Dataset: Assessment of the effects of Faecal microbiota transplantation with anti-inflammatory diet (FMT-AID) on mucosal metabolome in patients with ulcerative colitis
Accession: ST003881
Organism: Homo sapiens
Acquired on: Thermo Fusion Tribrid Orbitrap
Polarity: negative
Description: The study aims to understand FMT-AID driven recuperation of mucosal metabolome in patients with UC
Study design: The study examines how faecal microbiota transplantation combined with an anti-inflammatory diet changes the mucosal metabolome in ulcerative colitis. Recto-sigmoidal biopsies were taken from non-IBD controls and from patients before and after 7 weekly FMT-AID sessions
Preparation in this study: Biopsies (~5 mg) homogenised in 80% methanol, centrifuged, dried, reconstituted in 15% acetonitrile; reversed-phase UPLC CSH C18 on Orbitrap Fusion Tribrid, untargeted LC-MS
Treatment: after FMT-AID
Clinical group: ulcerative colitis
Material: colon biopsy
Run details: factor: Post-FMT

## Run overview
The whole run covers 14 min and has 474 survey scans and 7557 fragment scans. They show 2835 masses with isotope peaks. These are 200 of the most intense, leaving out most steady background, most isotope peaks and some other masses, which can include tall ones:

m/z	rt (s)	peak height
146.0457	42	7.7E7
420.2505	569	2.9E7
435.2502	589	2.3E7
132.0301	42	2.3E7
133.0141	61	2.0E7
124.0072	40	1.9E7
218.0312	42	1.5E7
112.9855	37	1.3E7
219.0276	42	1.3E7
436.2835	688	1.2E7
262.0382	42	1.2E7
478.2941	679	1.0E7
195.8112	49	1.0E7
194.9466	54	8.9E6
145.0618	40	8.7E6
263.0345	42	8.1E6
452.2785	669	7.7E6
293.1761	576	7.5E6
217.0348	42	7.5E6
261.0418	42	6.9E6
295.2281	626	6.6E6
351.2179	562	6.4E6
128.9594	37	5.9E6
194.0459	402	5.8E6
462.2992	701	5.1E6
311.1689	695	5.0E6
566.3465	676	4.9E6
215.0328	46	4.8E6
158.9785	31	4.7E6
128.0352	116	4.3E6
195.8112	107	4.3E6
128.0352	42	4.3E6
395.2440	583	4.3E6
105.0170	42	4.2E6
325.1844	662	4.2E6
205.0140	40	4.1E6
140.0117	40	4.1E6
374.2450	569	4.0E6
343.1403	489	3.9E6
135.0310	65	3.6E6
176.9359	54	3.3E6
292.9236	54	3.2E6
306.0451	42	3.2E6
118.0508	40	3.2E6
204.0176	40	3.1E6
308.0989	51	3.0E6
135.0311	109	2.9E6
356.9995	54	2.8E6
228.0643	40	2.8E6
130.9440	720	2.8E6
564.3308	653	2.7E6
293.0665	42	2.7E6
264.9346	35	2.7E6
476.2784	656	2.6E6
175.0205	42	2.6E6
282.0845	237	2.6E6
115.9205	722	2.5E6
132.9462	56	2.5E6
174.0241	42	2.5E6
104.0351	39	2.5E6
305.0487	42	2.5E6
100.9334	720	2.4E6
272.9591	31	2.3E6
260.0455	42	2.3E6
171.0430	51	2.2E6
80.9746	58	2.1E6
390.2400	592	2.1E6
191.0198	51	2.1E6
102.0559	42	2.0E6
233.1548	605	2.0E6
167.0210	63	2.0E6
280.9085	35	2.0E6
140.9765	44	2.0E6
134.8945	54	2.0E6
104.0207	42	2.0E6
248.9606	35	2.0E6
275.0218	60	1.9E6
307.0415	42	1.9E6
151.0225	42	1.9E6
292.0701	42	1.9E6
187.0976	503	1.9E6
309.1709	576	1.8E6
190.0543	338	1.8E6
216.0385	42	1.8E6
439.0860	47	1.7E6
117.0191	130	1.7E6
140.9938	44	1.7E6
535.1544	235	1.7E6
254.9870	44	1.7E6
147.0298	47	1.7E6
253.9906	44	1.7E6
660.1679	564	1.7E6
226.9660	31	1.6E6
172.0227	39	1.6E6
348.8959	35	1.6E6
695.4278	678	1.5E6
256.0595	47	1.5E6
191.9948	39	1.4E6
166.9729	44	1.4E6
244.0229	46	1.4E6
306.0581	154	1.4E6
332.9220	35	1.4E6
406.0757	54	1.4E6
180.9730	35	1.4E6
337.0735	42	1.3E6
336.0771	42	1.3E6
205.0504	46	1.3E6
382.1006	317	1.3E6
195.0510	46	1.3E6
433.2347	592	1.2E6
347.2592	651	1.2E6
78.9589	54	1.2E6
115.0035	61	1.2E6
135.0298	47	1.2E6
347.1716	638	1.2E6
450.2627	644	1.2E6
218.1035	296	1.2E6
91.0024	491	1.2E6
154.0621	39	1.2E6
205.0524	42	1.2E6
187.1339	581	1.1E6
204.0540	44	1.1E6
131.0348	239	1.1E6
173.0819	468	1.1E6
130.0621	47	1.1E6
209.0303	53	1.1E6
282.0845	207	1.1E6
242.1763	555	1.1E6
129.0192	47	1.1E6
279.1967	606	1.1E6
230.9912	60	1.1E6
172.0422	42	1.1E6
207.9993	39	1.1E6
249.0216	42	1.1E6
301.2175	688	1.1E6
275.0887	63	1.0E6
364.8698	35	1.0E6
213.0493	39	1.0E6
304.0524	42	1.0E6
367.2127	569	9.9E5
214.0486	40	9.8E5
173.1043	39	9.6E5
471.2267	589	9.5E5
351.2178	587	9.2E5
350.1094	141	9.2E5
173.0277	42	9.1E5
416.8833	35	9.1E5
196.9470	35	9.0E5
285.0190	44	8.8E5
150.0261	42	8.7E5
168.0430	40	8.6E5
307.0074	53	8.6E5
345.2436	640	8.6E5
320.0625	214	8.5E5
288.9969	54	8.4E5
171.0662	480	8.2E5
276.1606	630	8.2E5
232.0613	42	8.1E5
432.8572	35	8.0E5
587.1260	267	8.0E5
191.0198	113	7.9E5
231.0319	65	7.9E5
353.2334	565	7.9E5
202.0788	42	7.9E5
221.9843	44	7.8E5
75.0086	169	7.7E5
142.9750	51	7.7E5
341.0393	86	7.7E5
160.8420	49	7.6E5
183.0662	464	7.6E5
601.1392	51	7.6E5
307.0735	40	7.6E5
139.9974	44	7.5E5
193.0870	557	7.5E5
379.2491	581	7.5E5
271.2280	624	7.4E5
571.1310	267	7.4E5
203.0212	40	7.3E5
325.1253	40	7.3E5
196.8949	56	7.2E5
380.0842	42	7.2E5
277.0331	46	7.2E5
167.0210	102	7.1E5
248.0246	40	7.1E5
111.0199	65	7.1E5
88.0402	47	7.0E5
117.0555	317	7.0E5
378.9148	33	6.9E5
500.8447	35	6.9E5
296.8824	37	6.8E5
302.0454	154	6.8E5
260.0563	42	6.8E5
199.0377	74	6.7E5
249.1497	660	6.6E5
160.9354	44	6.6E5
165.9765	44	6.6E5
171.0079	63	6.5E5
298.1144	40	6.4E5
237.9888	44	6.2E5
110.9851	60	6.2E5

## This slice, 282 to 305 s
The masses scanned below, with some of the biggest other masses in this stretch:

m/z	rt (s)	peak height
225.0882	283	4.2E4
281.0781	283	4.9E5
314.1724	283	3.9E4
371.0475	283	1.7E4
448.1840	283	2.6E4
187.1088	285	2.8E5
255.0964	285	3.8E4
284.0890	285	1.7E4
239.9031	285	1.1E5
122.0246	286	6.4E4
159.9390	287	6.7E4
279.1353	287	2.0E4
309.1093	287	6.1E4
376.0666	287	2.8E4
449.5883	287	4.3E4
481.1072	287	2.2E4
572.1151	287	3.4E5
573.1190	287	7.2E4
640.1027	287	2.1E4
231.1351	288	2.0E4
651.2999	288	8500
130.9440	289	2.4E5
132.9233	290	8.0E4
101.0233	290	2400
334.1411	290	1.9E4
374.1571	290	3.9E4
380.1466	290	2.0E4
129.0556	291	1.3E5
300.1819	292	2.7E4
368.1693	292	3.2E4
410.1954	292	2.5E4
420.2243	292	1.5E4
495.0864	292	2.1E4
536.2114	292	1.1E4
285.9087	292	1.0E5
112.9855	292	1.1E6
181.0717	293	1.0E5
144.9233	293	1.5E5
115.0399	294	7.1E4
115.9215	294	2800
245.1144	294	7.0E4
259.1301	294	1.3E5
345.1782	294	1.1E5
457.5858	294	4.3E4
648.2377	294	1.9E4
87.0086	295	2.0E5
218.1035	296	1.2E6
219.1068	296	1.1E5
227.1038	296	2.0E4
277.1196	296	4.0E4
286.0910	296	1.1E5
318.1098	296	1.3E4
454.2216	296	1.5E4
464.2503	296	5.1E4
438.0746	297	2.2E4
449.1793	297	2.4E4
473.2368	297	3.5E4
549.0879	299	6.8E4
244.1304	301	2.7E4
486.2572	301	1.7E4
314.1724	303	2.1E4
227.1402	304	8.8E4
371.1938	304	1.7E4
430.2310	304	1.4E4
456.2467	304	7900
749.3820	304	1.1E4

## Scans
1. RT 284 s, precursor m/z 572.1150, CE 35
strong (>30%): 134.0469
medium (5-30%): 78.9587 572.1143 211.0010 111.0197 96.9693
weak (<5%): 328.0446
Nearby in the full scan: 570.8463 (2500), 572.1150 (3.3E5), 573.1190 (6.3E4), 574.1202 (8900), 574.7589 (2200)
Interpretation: C19H23N7O12P-; most likely C19H24N7O12P as [M-H]-. No structure assigned. (p = 0.99).
Fragment ions:
  572.1143 C19H23N7O12P- (precursor)
  211.0010 C5H8O7P-
  134.0469 C5H4N5-
  111.0197 C4H3N2O2-
  96.9693 H2O4P-
  78.9587 O3P-
Ranked candidates for C19H24N7O12P [M-H]-:
  48% Nc1ncnc2c1ncn2C1OC(CO)C(OP(=O)(O)OCC2OC(n3ccc(=O)[nH]c3=O)C(O)C2O)C1O
  15% Uridylyladenosine, Nc1ncnc2c1ncn2C1OC(COP(=O)(O)OC2C(CO)OC(n3ccc(=O)[nH]c3=O)C2O)C(O)C1O
  7% Nc1ncnc2c1ncn2C1OC(CO)C(O)C1OP(=O)(O)OCC1OC(n2ccc(=O)[nH]c2=O)C(O)C1O
  5% Nc1ncnc2c1ncn2C1OC(COP(=O)(O)OC2C(O)C(CO)OC2n2ccc(O)nc2=O)C(O)C1O
  25% not listed

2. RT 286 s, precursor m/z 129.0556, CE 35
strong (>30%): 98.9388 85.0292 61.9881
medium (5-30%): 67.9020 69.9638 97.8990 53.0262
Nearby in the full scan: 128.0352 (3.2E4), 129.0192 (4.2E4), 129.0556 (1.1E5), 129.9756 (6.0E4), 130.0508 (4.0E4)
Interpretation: Ion formula probably C6H9O3-. Much of the strong signal is not assigned to this ion.

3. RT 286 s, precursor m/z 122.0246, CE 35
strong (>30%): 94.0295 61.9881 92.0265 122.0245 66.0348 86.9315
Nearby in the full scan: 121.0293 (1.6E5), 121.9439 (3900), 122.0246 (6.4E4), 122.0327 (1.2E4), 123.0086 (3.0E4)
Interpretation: Ion formula probably C6H4NO2-. This scan alone may not settle the call.

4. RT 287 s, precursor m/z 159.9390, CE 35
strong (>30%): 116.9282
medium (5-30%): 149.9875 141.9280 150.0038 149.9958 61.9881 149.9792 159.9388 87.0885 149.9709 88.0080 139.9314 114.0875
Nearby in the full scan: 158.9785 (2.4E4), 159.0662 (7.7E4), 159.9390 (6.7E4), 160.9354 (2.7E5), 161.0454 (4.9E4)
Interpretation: Likely inorganic or metal-containing ion. (p = 0.80)

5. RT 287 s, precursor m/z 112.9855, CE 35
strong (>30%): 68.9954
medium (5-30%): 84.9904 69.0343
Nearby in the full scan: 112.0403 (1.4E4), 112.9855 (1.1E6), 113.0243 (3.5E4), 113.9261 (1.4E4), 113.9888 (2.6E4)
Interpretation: [M-H]- of C2HF3O2, probably Trifluoroacetic acid, O=C(O)C(F)(F)F. (p = 0.81).
Fragment ions:
  84.9904 CF3O- loss of CO
  68.9954 CF3- loss of CO2
Ranked candidates for C2HF3O2 [M-H]-:
  81% Trifluoroacetic acid, O=C(O)C(F)(F)F
  19% not listed

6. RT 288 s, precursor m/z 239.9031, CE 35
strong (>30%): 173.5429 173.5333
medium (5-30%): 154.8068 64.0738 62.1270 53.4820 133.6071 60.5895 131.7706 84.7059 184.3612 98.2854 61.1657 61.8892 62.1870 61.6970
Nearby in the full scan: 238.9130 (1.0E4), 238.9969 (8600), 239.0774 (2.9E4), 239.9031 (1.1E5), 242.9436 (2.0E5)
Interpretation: Reads as iron adduct ion (FeC3H4O7S-). This scan alone may not settle the call. (p = 0.70)

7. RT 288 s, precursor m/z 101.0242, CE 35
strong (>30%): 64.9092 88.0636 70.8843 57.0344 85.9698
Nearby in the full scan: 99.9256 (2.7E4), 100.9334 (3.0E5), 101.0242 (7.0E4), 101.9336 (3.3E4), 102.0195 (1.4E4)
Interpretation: Ion formula probably C4H5O3-. This scan alone may not settle the call. Much of the strong signal is not assigned to this ion. The spectrum may be mixed.

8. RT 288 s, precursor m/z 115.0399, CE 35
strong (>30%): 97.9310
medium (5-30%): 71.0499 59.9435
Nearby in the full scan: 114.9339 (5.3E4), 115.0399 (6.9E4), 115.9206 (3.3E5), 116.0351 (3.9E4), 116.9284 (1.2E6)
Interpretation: Ion formula C5H7O3-; adduct and structure open. This scan alone may not settle the call. Much of the strong signal is not assigned to this ion. The spectrum may be mixed.

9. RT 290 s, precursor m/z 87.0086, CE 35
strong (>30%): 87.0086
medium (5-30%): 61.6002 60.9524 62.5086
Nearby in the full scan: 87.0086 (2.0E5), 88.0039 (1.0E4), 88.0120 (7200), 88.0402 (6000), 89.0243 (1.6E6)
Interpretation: Ion formula probably C3H3O3-. This scan alone may not settle the call.

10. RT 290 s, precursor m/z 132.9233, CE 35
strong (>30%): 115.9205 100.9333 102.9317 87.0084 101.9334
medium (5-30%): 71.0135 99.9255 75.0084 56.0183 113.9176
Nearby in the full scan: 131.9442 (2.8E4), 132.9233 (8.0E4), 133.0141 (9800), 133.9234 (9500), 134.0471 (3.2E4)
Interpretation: Likely inorganic or metal-containing ion. (p = 0.80)

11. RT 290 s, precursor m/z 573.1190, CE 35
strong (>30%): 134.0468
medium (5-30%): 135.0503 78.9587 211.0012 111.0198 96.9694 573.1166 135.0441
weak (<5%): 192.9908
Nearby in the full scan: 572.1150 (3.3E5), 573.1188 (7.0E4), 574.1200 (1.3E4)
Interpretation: [M-H]- of C19H24N7O12P; a weak lead is Nc1ncnc2c1ncn2C1OC(COP(=O)(O)OCC2OC(n3ccc(=O)[nH]c3=O)C(O)C2O)C(O)C1O or something close to it. What was isolated is the M+1 isotope of that ion. (p = 0.51)

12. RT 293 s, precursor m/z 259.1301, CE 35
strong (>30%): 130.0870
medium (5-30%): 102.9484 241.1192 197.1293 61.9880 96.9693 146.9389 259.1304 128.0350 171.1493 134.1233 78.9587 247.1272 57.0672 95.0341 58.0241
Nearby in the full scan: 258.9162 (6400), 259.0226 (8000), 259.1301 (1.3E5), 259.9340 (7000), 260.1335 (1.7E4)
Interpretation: Ion formula C11H19N2O5-; adduct and structure open. (p = 1.00). Class: Carboxylic acids and derivatives.
Fragment ions:
  259.1304 C11H19N2O5- (precursor)
  241.1192 C11H17N2O4- loss of H2O
  197.1293 C10H17N2O2- loss of CH2O3
  171.1493 C9H19N2O- loss of C2O4
  130.0870 C6H12NO2- loss of C5H7NO3
  128.0350 C5H6NO3- loss of C6H13NO2
  95.0341 C2H7O4- loss of C9H12N2O

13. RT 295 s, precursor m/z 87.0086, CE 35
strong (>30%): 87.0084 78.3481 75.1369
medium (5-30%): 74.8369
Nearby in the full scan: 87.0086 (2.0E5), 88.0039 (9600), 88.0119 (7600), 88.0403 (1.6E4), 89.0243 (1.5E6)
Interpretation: Ion formula probably C3H3O3-. This scan alone may not settle the call.

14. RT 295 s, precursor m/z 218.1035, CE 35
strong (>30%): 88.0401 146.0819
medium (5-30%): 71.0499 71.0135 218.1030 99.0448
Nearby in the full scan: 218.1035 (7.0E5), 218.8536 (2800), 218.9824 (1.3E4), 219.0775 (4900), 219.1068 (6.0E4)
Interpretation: [M-H]- of pantothenic acid (C9H17NO5); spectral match. CC(C)(CO)C(O)C(=O)NCCC(=O)O.
Fragment ions:
  218.1030 C9H16NO5- (precursor)
  146.0819 C6H12NO3- (piece *NC(=O)C(O)C(C)(C)CO)
  99.0448 C5H7O2- loss of C4H9NO3
  88.0401 C3H6NO2- loss of C6H10O3
  71.0499 C4H7O- (piece *C(C)(C)CO)
  71.0135 C3H3O2- loss of C6H13NO3

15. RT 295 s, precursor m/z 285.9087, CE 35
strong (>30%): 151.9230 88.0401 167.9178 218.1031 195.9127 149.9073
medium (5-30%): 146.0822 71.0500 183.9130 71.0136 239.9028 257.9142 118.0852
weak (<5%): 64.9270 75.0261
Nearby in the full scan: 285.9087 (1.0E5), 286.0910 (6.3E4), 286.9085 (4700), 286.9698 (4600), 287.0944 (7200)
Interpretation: Likely inorganic or metal-containing ion. (p = 0.80)

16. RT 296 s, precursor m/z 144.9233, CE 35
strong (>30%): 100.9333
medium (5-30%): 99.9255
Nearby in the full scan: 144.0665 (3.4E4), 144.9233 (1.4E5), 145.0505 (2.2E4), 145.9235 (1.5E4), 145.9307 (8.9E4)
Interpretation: Likely inorganic or metal-containing ion. (p = 0.80)

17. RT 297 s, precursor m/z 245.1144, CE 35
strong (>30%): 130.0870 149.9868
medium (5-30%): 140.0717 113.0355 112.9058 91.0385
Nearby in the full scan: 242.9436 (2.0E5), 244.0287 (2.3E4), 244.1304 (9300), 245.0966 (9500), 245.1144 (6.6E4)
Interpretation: Ion formula probably C10H17N2O5-. This scan alone may not settle the call.

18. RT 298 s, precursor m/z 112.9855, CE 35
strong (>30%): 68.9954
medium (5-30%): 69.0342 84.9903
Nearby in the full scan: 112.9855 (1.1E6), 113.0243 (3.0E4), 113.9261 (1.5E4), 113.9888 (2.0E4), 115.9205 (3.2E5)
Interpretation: [M-H]- of C2HF3O2, probably Trifluoroacetic acid, O=C(O)C(F)(F)F. (p = 0.81).
Fragment ions:
  84.9903 CF3O- loss of CO
  68.9954 CF3- loss of CO2
Ranked candidates for C2HF3O2 [M-H]-:
  81% Trifluoroacetic acid, O=C(O)C(F)(F)F
  19% not listed

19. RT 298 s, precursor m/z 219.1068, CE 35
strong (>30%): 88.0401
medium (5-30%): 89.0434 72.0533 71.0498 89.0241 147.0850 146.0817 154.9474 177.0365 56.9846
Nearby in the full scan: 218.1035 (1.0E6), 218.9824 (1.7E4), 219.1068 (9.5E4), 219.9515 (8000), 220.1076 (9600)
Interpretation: C9H16NO5-; most likely C9H17NO5 as [M-H]-. No structure assigned. What was isolated is the M+1 isotope of that ion. (p = 0.87)

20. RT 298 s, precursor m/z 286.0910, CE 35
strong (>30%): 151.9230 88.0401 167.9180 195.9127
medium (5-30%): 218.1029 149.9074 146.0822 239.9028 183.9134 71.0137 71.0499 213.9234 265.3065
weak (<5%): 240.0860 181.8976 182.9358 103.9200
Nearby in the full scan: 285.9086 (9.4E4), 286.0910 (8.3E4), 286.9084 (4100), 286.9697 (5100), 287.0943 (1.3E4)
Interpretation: Comes out with scan 14, and together they fit one molecule, C9H17NO5, as [M-H]- there and [M-H+HCOONa]- here. So this ion is probably C10H17NNaO7-.

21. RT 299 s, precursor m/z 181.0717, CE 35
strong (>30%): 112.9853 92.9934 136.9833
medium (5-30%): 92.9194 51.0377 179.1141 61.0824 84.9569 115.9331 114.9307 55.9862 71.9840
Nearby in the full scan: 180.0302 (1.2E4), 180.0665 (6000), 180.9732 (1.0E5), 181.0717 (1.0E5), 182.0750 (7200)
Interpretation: Ion formula probably C6H13O6-. Much of the strong signal is not assigned to this ion. The spectrum may be mixed.

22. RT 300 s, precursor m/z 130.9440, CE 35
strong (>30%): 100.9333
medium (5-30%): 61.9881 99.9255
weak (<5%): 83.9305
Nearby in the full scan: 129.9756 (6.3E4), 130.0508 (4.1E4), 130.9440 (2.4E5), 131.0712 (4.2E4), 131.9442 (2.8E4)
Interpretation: Likely inorganic or metal-containing ion. (p = 0.80)

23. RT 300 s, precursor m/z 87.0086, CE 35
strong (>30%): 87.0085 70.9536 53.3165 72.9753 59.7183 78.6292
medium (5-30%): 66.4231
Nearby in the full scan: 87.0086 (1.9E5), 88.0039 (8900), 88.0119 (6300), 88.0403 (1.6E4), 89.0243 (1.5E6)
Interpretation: Ion formula probably C3H3O3-. This scan alone may not settle the call. Much of the strong signal is not assigned to this ion.

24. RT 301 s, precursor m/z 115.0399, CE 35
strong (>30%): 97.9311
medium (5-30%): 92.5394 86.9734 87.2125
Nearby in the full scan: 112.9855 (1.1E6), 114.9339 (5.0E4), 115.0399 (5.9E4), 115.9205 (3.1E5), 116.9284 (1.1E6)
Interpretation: Ion formula C5H7O3-; adduct and structure open. This scan alone may not settle the call. Much of the strong signal is not assigned to this ion. The spectrum may be mixed.

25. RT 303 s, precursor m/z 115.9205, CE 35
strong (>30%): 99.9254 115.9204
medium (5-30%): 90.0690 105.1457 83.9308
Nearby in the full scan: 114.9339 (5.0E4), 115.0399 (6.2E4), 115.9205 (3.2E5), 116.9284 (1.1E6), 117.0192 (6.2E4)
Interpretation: Likely inorganic or metal-containing ion. (p = 0.65)

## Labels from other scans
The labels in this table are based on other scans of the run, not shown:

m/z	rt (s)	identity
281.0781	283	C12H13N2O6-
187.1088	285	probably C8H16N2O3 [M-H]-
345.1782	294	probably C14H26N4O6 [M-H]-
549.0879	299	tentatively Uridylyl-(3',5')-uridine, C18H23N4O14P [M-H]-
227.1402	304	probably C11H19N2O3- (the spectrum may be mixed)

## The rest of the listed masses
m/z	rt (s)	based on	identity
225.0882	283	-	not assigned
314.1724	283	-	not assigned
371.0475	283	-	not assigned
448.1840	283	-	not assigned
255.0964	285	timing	probably [M-H+HCOONa]- of the molecule that gives 187.1088 (C8H16N2O3)
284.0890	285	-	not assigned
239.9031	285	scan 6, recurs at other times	probably an iron adduct ion (perhaps background, or a peak's tail)
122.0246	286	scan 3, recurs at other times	tentatively C6H4NO2- (perhaps background, or a peak's tail)
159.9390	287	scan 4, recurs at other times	probably an inorganic or metal-containing ion (perhaps background, or a peak's tail)
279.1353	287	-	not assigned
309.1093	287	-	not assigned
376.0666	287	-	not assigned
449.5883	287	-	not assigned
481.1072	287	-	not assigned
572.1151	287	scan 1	probably C19H24N7O12P [M-H]-
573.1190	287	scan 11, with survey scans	probably an isotope peak of 572.1151
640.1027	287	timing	probably [M-H+HCOONa]- of the molecule that gives 572.1151 (C19H24N7O12P)
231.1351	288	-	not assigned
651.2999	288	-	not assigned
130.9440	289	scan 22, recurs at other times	probably an inorganic or metal-containing ion (perhaps background, or a peak's tail)
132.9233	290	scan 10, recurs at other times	probably an inorganic or metal-containing ion (perhaps background, or a peak's tail)
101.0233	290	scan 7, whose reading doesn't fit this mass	not assigned
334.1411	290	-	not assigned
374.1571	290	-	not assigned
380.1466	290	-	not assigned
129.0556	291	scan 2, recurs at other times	tentatively C6H9O3- (the spectrum may be mixed) (perhaps background, or a peak's tail)
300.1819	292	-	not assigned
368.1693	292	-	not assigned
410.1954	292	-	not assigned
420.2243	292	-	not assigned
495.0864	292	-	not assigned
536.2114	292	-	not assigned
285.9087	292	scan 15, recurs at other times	probably an inorganic or metal-containing ion (perhaps background, or a peak's tail)
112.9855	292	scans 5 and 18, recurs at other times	likely Trifluoroacetic acid, C2HF3O2 [M-H]-, usually a lab contaminant (perhaps background, or a peak's tail)
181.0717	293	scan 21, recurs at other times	tentatively C6H13O6- (the spectrum may be mixed) (perhaps background, or a peak's tail)
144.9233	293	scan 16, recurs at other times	probably an inorganic or metal-containing ion (perhaps background, or a peak's tail)
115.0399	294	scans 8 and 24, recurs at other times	probably C5H7O3- (the spectrum may be mixed) (perhaps background, or a peak's tail)
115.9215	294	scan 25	probably an inorganic or metal-containing ion
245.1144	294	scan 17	tentatively C10H17N2O5-
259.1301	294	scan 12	C11H19N2O5-
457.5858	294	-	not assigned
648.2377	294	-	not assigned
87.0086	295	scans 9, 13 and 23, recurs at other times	tentatively C3H3O3- (perhaps background, or a peak's tail)
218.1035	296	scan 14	putatively pantothenic acid, C9H17NO5 [M-H]-
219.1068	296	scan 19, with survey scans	probably an isotope peak of 218.1035
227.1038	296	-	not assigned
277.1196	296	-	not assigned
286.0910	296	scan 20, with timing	probably [M-H+HCOONa]- of the molecule that gives 218.1035 (putatively pantothenic acid)
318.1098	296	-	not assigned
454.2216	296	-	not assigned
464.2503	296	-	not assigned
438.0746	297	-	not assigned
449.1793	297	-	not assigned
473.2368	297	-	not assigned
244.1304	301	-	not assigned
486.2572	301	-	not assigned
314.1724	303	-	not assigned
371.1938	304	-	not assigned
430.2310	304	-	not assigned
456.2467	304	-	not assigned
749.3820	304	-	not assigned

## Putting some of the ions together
- At 285 s, 2 masses probably come from one molecule, C8H16N2O3: 187.1088 [M-H]- and 255.0964 [M-H+HCOONa]-.
- At 287 s, 2 masses probably come from one molecule, C19H24N7O12P: 572.1151 [M-H]- and 640.1027 [M-H+HCOONa]-.
- At 296 s, 2 masses probably come from one molecule, putatively pantothenic acid (C9H17NO5): 218.1035 [M-H]- and 286.0910 [M-H+HCOONa]-.